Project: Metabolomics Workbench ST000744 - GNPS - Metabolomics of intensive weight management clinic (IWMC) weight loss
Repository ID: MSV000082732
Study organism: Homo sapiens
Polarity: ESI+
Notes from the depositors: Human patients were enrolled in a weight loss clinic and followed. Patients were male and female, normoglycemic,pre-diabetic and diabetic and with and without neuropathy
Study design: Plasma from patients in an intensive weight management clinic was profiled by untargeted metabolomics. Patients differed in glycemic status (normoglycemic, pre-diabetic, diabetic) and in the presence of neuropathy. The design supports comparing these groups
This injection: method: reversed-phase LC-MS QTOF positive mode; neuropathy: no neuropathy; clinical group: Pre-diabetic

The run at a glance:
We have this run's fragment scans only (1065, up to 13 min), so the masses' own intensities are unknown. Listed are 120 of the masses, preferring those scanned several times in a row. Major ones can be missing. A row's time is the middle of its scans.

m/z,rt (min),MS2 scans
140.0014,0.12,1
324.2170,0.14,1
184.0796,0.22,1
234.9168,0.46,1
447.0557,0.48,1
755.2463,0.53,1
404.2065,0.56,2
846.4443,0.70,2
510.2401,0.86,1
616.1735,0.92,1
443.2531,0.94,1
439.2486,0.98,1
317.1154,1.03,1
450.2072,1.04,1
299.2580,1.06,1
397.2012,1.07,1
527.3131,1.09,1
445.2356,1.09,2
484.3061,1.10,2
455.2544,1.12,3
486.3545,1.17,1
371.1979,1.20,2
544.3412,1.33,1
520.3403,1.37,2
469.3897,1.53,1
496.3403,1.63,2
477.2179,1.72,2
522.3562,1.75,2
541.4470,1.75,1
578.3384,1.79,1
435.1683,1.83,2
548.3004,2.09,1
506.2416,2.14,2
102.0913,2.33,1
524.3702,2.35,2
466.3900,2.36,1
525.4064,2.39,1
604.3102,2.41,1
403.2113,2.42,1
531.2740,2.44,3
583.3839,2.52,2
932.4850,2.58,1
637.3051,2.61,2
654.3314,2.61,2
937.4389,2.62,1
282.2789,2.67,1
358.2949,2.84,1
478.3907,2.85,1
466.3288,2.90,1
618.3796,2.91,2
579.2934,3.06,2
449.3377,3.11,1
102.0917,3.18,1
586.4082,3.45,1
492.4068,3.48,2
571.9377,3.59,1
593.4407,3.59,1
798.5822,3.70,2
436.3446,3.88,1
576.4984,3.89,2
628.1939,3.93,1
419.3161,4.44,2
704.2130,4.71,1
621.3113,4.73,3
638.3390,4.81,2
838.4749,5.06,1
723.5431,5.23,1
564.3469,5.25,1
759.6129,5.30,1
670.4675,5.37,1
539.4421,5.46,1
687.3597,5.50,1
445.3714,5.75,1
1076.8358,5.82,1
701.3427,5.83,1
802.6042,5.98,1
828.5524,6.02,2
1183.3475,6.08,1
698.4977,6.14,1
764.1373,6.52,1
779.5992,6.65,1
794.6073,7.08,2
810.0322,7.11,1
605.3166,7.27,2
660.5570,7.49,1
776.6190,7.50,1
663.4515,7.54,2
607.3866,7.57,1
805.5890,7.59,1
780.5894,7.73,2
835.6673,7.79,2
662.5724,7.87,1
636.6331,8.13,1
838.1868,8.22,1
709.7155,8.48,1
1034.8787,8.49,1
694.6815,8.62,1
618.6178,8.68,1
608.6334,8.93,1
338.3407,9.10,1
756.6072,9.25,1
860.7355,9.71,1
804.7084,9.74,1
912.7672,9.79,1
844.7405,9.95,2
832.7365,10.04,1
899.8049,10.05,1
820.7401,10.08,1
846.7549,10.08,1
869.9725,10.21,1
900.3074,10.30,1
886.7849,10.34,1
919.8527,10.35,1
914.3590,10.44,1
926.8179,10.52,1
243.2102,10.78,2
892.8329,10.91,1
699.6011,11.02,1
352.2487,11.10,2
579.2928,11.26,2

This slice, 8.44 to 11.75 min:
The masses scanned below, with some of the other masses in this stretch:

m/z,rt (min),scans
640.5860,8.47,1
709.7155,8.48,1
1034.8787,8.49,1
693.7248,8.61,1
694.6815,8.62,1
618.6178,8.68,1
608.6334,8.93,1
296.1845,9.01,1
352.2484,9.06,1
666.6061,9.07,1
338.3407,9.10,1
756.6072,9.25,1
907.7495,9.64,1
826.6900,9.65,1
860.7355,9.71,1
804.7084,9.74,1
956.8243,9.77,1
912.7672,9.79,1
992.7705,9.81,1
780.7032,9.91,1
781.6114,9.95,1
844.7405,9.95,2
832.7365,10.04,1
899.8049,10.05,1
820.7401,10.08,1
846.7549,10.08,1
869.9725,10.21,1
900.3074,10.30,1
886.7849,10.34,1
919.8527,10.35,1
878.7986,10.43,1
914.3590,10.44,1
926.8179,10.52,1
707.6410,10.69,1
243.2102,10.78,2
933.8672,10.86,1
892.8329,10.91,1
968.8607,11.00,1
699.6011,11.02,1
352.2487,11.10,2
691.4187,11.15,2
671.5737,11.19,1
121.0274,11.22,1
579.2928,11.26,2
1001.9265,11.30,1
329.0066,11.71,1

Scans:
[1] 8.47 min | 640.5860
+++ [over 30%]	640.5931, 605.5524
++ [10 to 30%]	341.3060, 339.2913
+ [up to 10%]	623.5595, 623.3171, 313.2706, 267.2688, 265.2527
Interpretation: Composition C39H78NO5+; not identified further.

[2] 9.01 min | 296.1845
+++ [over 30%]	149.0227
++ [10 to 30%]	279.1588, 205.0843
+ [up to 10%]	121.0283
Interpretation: Likely Dibutyl phthalate, CCCCOC(=O)c1ccccc1C(=O)OCCCC or a close isomer (C16H22O4, [M+NH4]+). Class: Benzene and substituted derivatives.
Candidates for C16H22O4 [M+NH4]+, with the chance of each:
- Dibutyl phthalate, CCCCOC(=O)c1ccccc1C(=O)OCCCC: 0.45
- Diisobutyl phthalate, CC(C)COC(=O)c1ccccc1C(=O)OCC(C)C: 0.03
- other: 0.52
Assigned peaks:
- 149.0227: C8H5O3+
- 279.1588: C16H23O4+ (NH3 lost)

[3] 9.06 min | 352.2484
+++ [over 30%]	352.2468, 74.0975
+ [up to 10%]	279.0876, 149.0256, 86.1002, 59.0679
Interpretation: Composition C20H34NO4+; not identified further. This scan alone may not settle the call.

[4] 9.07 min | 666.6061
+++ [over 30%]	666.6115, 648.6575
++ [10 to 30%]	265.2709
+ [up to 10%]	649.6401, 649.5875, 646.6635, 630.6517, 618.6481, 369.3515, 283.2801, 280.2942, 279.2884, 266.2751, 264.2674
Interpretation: Ion formula probably C41H80NO5+. This ion alone may not settle the call. Much of the strong signal is not assigned to this ion.

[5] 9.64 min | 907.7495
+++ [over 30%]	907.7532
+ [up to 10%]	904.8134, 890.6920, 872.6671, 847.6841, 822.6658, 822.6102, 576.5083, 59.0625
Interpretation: Ion formula probably C57H99N2O6+. This ion alone may not settle the call.

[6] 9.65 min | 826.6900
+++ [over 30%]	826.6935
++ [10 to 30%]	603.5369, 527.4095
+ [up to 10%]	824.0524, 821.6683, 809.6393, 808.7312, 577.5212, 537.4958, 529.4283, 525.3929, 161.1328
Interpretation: Ion formula probably C52H92NO6+.
Assigned peaks:
- 161.1328: C12H17+
- 525.3929: C34H53O4+
- 527.4095: C34H55O4+
- 603.5369: C42H69NO+•
- 826.6935: C52H92NO6+ (precursor)

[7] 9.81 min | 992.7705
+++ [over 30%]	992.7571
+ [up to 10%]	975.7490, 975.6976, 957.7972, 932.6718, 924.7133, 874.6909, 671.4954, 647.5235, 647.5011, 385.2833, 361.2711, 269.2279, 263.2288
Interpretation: Composition C65H102NO6+; not identified further. Class: Glycerolipids.
Assigned peaks:
- 361.2711: C23H37O3+
- 647.5011: C43H67O4+
- 647.5235: C40H71O6+
- 874.6909: C56H92NO6+ (C9H10 lost)
- 924.7133: C61H96O6+•
- 992.7571: C65H102NO6+ (precursor)

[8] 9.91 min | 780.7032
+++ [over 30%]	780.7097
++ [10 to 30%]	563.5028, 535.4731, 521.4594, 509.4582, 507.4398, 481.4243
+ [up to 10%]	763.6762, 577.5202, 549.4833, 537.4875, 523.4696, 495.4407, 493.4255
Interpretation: Composition C48H94NO6+; not identified further. Class: Glycerolipids.
Assigned peaks:
- 481.4243: C30H57O4+
- 493.4255: C31H57O4+
- 495.4407: C31H59O4+
- 507.4398: C32H59O4+
- 523.4696: C33H63O4+
- 535.4731: C34H63O4+
- 537.4875: C34H65O4+
- 563.5028: C36H67O4+
- 577.5202: C37H69O4+
- 763.6762: C48H91O6+ (NH3 lost)
- 780.7097: C48H94NO6+ (precursor)

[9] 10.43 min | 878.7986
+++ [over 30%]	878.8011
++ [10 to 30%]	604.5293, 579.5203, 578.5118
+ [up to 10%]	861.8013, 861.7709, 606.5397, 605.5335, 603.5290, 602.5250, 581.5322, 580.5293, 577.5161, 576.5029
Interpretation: Ion formula probably C55H106NO6+. The selected precursor is its M+2 isotope peak.

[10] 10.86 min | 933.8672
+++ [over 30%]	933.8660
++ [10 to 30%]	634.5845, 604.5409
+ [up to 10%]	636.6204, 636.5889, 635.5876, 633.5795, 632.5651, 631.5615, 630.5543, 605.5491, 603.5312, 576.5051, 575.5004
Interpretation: Ion formula probably C59H114NO6+. The selected precursor is its M+1 isotope peak.

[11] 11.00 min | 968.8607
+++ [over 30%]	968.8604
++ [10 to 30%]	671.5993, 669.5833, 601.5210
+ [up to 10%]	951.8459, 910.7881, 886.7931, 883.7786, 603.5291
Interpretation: Ion formula probably C60H115NNaO6+. This ion alone may not settle the call.

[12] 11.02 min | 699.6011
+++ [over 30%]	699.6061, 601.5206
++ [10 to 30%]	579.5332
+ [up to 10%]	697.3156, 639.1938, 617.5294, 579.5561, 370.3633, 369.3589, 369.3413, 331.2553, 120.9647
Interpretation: Reads as inorganic or metal-containing ion.

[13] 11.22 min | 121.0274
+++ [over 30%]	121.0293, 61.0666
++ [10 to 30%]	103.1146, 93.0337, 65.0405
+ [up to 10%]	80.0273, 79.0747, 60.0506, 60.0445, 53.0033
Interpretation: C7H5O2+; most likely C7H4O2 as [M+H]+. No structure assigned. Much of the strong signal is not assigned to this ion.

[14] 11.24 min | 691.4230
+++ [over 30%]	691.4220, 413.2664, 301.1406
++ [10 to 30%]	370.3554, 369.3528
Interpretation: Ion formula probably C40H60NaO8+.
Assigned peaks:
- 301.1406: C16H22NaO4+
- 691.4220: C40H60NaO8+ (precursor)

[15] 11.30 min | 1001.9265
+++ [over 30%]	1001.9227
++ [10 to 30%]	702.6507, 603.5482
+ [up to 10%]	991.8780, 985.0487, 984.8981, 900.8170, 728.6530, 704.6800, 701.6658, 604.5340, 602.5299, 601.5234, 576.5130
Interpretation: Ion formula probably C63H121N2O6+. This ion alone may not settle the call.
Assigned peaks:
- 701.6658: C43H89O6+
- 702.6507: C46H86O4+•
- 728.6530: C47H86NO4+
- 984.8981: C63H118NO6+ (NH3 lost)
- 1001.9227: C63H121N2O6+ (precursor)

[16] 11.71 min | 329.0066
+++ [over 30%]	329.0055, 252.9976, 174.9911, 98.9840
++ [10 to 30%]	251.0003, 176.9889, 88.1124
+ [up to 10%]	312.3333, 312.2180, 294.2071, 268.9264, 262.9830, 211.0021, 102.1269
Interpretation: Small ions: 102.1269 C6H16N+, 88.1124 C5H14N+.

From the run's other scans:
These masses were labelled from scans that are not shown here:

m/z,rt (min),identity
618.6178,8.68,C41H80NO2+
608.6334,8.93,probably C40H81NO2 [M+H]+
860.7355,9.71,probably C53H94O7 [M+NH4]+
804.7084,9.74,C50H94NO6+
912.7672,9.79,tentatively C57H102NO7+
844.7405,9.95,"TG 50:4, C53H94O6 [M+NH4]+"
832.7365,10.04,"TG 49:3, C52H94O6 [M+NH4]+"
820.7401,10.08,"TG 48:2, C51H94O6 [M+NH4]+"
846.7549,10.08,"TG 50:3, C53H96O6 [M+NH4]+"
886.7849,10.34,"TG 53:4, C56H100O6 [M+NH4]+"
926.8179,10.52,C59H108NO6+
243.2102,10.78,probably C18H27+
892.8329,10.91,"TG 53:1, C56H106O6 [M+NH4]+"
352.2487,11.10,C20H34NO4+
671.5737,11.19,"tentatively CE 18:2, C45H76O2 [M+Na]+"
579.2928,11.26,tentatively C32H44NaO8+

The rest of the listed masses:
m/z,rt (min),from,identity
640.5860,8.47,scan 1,probably C39H78NO5+
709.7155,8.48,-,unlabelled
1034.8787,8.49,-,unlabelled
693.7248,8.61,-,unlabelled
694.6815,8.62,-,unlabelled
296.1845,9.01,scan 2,"likely Dibutyl phthalate or an isomer, C16H22O4 [M+NH4]+, usually a lab contaminant"
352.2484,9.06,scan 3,probably C20H34NO4+
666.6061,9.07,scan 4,tentatively C41H80NO5+ (the spectrum may be mixed)
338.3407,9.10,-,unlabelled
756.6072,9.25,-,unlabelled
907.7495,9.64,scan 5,tentatively C57H99N2O6+
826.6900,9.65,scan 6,tentatively C52H92NO6+
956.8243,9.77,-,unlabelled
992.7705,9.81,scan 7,C65H102NO6+
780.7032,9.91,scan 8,C48H94NO6+
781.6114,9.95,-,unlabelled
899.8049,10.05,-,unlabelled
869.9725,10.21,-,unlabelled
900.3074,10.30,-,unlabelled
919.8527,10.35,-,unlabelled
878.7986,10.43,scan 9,perhaps an isotope peak of C55H106NO6+
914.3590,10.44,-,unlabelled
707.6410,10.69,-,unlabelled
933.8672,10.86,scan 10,perhaps an isotope peak of C59H114NO6+
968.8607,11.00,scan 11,tentatively C60H115NNaO6+
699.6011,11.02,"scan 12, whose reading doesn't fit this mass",unlabelled
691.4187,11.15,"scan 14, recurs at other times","tentatively C40H60NaO8+ (perhaps background, or a peak's tail)"
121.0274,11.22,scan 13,probably C7H4O2 [M+H]+ (the spectrum may be mixed)
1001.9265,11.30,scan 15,tentatively C63H121N2O6+
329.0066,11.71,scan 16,unlabelled